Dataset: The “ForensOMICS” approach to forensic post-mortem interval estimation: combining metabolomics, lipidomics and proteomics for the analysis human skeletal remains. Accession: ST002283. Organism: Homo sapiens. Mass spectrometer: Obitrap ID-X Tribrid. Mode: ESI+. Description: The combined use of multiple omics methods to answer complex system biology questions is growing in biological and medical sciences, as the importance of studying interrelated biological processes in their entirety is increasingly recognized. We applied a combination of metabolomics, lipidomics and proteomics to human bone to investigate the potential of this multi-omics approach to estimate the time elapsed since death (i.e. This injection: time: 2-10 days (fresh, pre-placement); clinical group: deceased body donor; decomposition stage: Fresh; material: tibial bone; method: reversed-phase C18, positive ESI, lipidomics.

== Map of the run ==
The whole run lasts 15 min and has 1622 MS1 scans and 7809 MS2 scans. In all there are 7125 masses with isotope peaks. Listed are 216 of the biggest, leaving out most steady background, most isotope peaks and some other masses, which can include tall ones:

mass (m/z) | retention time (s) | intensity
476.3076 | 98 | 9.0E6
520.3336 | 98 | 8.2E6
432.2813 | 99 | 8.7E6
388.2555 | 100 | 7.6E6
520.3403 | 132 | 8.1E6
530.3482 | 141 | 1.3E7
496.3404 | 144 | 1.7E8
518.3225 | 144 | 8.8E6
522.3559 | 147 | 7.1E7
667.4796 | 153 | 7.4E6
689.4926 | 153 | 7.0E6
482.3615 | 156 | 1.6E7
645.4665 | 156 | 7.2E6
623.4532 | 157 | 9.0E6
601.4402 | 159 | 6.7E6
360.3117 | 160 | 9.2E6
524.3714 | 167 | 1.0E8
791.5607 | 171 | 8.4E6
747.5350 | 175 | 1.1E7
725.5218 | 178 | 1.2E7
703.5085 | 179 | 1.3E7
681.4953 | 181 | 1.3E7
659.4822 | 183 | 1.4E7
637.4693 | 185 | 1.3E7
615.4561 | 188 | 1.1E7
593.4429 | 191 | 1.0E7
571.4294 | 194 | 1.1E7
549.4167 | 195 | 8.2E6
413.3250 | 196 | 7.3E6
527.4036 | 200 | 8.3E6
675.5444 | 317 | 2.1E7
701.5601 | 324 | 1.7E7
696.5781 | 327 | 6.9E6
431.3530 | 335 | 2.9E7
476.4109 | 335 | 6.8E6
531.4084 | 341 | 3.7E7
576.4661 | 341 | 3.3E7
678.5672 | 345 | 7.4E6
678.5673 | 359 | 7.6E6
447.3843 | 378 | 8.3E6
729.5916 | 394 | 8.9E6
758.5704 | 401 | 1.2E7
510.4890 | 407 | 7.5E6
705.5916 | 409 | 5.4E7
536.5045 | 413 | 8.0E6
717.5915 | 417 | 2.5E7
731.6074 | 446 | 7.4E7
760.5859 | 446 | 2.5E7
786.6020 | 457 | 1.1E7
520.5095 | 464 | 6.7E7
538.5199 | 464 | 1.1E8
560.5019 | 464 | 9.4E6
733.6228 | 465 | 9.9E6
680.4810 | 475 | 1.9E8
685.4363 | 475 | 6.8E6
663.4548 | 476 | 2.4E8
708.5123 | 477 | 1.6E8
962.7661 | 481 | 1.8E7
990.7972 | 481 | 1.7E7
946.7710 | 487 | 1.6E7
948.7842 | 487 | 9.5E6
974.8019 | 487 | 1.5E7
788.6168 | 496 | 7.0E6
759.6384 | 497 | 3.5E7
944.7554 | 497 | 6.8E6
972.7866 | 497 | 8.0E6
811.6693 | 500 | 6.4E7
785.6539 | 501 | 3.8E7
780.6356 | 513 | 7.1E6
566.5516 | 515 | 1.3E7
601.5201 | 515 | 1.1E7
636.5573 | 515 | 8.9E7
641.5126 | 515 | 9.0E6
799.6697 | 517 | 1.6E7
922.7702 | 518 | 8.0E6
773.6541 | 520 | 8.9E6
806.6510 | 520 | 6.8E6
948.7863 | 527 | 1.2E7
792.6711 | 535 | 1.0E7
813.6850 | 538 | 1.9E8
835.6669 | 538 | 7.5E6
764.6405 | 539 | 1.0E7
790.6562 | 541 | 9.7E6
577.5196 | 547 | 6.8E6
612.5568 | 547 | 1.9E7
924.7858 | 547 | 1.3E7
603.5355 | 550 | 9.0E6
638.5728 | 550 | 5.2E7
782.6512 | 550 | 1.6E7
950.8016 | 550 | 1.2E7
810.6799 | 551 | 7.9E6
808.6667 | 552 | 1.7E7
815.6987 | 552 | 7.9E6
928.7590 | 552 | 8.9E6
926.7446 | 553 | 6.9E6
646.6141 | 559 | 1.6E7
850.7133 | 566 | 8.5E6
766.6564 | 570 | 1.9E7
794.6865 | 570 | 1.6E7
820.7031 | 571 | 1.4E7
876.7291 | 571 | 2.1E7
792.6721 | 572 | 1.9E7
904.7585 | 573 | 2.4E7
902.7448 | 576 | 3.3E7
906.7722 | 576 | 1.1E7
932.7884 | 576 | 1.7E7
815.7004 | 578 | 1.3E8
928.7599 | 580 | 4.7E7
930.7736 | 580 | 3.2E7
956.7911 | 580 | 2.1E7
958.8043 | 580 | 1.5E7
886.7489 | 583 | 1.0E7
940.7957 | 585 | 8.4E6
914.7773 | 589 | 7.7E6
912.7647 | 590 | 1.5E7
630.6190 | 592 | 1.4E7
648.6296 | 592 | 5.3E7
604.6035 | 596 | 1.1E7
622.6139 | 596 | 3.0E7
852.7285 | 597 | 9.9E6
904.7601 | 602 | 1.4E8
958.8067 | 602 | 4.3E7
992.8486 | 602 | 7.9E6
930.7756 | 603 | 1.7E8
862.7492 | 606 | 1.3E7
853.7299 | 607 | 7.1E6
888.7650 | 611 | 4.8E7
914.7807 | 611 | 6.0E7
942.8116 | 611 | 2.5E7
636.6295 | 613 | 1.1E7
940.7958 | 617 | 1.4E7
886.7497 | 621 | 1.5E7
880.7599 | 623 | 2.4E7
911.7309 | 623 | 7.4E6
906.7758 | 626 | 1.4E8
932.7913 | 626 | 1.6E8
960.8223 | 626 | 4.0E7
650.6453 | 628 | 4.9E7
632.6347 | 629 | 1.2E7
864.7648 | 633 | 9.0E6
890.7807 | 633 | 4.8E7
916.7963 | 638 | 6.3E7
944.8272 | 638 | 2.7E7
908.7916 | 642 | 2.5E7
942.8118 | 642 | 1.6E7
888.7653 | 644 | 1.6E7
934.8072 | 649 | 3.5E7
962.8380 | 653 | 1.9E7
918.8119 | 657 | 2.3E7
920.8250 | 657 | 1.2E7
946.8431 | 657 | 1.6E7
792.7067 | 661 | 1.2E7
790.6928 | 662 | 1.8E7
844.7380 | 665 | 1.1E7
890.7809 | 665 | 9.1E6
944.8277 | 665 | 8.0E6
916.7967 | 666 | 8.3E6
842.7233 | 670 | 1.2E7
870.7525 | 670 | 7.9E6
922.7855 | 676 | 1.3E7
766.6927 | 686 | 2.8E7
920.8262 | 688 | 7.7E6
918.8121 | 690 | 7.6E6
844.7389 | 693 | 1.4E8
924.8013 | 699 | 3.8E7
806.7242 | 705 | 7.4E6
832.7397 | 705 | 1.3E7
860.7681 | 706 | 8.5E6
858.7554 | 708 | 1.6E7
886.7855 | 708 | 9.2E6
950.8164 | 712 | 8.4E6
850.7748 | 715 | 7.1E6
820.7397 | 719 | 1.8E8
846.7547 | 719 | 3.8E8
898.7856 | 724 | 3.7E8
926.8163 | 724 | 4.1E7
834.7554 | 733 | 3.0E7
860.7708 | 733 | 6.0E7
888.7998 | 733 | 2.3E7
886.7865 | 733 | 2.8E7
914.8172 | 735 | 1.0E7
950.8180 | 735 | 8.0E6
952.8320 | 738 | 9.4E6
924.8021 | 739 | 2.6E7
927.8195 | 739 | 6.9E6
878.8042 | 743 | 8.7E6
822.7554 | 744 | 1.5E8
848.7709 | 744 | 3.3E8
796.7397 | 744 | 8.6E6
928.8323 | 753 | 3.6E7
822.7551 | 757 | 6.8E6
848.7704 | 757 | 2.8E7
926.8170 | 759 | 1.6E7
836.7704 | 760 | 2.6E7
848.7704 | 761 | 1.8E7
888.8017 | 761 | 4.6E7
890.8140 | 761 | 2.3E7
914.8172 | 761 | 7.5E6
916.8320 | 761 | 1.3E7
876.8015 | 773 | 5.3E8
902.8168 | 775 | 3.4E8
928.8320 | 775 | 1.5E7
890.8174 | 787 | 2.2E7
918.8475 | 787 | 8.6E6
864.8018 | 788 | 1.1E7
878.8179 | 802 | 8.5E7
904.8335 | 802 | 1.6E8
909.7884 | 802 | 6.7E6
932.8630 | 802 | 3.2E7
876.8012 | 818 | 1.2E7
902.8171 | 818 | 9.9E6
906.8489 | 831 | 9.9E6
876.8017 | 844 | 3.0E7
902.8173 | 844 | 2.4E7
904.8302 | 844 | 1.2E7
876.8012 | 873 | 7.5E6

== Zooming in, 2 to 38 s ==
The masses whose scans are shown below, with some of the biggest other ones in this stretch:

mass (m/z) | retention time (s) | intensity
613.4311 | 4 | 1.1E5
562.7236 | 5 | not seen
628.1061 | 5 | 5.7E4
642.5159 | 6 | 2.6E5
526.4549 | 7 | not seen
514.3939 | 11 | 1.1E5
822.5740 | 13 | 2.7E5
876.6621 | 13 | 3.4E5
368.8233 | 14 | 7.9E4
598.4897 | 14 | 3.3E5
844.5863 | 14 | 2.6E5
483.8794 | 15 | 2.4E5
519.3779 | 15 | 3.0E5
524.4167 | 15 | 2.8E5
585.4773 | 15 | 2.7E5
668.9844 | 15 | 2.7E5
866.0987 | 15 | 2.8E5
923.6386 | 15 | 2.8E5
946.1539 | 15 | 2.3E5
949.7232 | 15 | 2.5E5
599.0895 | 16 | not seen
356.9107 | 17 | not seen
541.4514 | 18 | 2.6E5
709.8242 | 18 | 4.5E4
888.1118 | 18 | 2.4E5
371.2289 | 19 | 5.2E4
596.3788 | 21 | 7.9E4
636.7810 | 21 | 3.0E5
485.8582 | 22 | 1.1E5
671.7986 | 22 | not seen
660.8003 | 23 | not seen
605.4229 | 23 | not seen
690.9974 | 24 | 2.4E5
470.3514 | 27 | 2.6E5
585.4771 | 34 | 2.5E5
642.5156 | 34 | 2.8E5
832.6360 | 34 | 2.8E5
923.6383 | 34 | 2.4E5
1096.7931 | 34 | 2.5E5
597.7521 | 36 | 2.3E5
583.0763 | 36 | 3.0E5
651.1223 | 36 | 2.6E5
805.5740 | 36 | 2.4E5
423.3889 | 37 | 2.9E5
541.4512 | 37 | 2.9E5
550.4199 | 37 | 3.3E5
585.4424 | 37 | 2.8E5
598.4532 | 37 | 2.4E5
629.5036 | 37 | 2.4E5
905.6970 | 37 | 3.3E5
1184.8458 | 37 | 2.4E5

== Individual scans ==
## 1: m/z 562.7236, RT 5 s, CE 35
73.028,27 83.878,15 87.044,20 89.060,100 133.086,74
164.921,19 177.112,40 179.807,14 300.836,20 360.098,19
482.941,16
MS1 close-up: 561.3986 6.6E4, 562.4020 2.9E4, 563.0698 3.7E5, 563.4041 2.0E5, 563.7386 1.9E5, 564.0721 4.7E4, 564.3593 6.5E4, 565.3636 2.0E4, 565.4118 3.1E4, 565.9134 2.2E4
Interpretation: Small ions: 133.086 C6H13O3+, 89.060 C4H9O2+, 87.044 C4H7O2+, 73.028 C3H5O2+. Commonly read as 133.086 (polyethylene glycol unit), 89.060 (polyethylene glycol unit), though other structures fit. No formula scored well. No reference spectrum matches.

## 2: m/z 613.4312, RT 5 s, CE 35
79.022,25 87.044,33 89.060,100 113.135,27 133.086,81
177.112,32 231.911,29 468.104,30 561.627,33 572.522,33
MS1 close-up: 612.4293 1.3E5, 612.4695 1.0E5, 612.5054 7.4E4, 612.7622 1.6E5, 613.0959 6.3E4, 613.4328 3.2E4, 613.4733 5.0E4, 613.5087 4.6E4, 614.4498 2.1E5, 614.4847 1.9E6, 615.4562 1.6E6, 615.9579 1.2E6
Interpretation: Small ions: 133.086 C6H13O3+, 89.060 C4H9O2+, 87.044 C4H7O2+. Commonly read as 133.086 (polyethylene glycol unit), 89.060 (polyethylene glycol unit), though other structures fit. No formula scored well. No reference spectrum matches. The spectrum may be mixed.

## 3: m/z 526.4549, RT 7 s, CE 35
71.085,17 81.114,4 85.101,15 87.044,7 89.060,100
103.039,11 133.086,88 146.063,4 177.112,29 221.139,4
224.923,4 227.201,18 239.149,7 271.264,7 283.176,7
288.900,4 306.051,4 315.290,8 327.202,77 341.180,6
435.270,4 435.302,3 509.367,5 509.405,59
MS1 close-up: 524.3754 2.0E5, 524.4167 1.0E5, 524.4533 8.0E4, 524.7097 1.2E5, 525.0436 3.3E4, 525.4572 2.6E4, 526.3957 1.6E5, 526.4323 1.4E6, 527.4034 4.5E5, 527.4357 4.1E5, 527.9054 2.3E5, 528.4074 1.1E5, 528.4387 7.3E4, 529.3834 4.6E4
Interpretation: Small ions: 133.086 C6H13O3+, 103.039 C4H7O3+, 89.060 C4H9O2+, 85.101 C6H13+, 71.085 C5H11+. Commonly read as 133.086 (polyethylene glycol unit), 89.060 (polyethylene glycol unit), though other structures fit. No formula scored well. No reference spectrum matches.

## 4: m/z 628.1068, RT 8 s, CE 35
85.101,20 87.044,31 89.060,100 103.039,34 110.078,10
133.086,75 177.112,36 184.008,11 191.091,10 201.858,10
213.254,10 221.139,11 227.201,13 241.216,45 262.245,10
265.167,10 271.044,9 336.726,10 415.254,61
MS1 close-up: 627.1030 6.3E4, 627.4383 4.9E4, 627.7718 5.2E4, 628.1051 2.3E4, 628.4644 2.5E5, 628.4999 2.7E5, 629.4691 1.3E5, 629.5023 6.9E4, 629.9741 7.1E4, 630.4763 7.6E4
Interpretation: Small ions: 133.086 C6H13O3+, 103.039 C4H7O3+, 89.060 C4H9O2+, 87.044 C4H7O2+, 85.101 C6H13+. Commonly read as 133.086 (polyethylene glycol unit), 89.060 (polyethylene glycol unit), though other structures fit. No formula scored well. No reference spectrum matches. The spectrum may be mixed.

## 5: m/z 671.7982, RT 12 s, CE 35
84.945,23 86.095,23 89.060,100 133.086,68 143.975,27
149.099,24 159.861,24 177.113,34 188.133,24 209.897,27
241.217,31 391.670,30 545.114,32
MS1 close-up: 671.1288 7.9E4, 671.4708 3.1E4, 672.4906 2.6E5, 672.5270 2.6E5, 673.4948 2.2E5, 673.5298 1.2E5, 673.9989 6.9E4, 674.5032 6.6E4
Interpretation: Small ions: 133.086 C6H13O3+, 89.060 C4H9O2+. Commonly read as 133.086 (polyethylene glycol unit), 89.060 (polyethylene glycol unit), though other structures fit. No formula scored well. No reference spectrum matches.

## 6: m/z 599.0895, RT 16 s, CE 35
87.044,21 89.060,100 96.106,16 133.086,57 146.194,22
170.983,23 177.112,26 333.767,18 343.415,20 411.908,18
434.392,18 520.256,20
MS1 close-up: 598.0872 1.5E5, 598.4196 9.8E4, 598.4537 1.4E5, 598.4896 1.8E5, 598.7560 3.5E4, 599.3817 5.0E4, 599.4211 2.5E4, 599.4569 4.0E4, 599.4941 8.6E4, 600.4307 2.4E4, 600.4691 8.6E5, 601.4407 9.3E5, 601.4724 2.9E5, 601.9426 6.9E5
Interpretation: Small ions: 133.086 C6H13O3+, 89.060 C4H9O2+, 87.044 C4H7O2+. Commonly read as 133.086 (polyethylene glycol unit), 89.060 (polyethylene glycol unit), though other structures fit. No formula scored well. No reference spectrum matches.

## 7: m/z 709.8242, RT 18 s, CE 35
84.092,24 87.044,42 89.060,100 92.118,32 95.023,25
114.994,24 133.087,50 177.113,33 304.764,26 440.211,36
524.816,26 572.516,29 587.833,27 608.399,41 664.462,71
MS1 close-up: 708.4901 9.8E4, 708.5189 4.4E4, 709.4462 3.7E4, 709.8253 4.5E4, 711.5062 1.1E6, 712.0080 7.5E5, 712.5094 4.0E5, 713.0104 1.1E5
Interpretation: Small ions: 95.023 C4H3N2O+, 89.060 C4H9O2+, 87.044 C4H7O2+. Commonly read as 89.060 (polyethylene glycol unit), though other structures fit. No formula scored well. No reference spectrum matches.

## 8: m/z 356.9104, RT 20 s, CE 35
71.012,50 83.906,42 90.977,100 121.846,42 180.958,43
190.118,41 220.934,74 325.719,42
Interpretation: Reads as inorganic or metal-containing ion.

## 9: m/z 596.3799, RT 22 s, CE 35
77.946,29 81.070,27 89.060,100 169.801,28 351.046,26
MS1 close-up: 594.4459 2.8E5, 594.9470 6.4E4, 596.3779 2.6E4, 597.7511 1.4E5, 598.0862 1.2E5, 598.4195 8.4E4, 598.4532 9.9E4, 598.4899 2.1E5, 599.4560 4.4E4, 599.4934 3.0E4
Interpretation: Best ion formula, uncertain: C32H54NO9+. A better scan would help confirm this.

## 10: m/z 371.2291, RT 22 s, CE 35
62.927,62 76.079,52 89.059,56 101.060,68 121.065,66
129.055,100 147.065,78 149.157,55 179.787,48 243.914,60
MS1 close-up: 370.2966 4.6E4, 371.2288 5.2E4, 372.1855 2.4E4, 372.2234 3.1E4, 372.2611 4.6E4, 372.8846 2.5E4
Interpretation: Best ion formula, uncertain: C17H31N4O5+. This spectrum alone may not be enough to confirm it.

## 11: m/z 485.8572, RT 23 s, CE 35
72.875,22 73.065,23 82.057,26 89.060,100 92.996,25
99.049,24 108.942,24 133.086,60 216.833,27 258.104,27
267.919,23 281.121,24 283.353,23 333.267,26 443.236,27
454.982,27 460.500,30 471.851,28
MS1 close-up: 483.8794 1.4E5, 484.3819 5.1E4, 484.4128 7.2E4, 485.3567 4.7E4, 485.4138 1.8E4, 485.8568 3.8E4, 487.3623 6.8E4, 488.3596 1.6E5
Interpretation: Small ions: 133.086 C6H13O3+, 89.060 C4H9O2+, 73.065 C4H9O+. Commonly read as 133.086 (polyethylene glycol unit), 89.060 (polyethylene glycol unit), though other structures fit. No formula scored well. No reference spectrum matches. The spectrum may be mixed.

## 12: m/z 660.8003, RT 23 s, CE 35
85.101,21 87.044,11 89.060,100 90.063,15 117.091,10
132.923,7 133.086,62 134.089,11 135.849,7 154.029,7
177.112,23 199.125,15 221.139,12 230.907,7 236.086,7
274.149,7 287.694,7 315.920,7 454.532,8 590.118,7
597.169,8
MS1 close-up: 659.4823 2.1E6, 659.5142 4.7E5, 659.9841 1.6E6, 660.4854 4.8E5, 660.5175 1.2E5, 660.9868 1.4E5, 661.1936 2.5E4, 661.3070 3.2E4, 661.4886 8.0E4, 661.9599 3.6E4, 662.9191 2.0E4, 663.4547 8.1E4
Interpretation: Small ions: 133.086 C6H13O3+, 117.091 C6H13O2+, 89.060 C4H9O2+, 87.044 C4H7O2+, 85.101 C6H13+. Commonly read as 133.086 (polyethylene glycol unit), 89.060 (polyethylene glycol unit), though other structures fit. No formula scored well. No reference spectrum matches.

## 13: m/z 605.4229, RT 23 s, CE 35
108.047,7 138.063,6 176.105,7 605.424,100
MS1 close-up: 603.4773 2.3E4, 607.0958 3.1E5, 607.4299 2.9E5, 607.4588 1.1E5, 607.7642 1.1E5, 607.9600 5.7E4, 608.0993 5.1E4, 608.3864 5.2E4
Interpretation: Best ion formula, uncertain: C35H58N4NaOS+.

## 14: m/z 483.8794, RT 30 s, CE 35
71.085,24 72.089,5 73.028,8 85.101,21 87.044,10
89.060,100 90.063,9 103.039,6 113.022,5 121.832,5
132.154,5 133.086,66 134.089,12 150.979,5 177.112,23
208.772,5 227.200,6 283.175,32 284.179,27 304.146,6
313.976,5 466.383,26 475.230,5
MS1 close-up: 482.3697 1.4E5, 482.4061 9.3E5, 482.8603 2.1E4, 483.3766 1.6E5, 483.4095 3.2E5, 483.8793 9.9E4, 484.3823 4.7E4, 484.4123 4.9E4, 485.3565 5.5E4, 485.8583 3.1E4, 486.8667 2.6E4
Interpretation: Small ions: 133.086 C6H13O3+, 89.060 C4H9O2+, 87.044 C4H7O2+, 85.101 C6H13+, 71.085 C5H11+. Commonly read as 133.086 (polyethylene glycol unit), 89.060 (polyethylene glycol unit), though other structures fit. No formula scored well. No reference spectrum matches. The spectrum may be mixed.

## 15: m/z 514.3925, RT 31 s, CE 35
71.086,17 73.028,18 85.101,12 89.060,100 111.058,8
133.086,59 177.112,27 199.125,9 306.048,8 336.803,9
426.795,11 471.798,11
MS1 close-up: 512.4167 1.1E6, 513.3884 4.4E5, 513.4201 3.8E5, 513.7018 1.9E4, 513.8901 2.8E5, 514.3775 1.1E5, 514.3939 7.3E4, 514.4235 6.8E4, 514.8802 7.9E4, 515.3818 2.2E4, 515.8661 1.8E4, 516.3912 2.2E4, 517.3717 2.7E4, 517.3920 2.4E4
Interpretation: Small ions: 133.086 C6H13O3+, 89.060 C4H9O2+, 85.101 C6H13+, 73.028 C3H5O2+, 71.086 C5H11+. Commonly read as 133.086 (polyethylene glycol unit), 89.060 (polyethylene glycol unit), though other structures fit. No formula scored well. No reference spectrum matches. The spectrum may be mixed.

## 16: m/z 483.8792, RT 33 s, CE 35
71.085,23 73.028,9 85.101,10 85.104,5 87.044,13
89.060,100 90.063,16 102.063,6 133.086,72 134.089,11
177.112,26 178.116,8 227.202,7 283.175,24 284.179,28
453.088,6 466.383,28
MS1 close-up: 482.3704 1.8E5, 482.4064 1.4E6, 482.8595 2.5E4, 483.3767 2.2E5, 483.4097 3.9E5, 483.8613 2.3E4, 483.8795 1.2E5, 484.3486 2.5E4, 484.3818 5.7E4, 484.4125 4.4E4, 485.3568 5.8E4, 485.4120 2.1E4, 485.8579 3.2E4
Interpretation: Small ions: 133.086 C6H13O3+, 89.060 C4H9O2+, 87.044 C4H7O2+, 85.101 C6H13+, 71.085 C5H11+. Commonly read as 133.086 (polyethylene glycol unit), 89.060 (polyethylene glycol unit), though other structures fit. No formula scored well. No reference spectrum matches. The spectrum may be mixed.

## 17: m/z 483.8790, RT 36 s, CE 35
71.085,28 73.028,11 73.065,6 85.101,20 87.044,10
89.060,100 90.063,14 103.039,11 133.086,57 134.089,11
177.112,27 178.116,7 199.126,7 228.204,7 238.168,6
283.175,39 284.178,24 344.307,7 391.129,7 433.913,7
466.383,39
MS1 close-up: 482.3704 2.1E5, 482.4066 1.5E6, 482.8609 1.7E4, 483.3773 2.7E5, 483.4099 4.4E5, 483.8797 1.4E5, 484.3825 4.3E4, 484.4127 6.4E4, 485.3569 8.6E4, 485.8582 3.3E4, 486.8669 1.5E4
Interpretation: Small ions: 133.086 C6H13O3+, 103.039 C4H7O3+, 89.060 C4H9O2+, 85.101 C6H13+, 71.085 C5H11+. Commonly read as 133.086 (polyethylene glycol unit), 89.060 (polyethylene glycol unit), though other structures fit. No formula scored well. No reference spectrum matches. The spectrum may be mixed.

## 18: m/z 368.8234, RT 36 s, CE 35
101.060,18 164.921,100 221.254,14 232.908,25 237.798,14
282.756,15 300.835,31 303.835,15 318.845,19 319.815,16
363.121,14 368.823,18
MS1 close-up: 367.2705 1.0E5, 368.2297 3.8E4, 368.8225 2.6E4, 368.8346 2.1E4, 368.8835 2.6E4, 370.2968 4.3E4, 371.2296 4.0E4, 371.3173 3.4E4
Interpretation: Reads as inorganic or metal-containing ion. The spectrum may be mixed.

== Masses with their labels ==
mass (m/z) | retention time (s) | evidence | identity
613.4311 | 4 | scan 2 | unknown
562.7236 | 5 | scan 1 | unknown
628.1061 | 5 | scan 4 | unknown
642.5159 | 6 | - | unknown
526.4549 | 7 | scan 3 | unknown
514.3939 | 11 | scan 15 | unknown
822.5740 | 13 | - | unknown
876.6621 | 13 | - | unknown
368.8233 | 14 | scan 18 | probably an inorganic or metal-containing ion
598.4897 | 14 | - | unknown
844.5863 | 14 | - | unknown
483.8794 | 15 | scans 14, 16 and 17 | unknown
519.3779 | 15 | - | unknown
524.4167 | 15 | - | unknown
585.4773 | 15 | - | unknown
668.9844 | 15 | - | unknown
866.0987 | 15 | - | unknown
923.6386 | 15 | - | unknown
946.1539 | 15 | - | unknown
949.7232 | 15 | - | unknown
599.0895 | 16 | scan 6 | unknown
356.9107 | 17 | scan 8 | probably an inorganic or metal-containing ion (not in the survey scan, so doubtful)
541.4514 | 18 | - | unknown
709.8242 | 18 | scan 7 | unknown
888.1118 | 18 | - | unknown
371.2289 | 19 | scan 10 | tentatively C17H31N4O5+
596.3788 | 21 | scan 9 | tentatively C32H54NO9+
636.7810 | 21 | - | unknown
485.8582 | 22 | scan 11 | unknown
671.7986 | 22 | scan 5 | unknown
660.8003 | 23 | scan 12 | unknown
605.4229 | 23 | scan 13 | tentatively C35H58N4NaOS+ (not in the survey scan, so doubtful)
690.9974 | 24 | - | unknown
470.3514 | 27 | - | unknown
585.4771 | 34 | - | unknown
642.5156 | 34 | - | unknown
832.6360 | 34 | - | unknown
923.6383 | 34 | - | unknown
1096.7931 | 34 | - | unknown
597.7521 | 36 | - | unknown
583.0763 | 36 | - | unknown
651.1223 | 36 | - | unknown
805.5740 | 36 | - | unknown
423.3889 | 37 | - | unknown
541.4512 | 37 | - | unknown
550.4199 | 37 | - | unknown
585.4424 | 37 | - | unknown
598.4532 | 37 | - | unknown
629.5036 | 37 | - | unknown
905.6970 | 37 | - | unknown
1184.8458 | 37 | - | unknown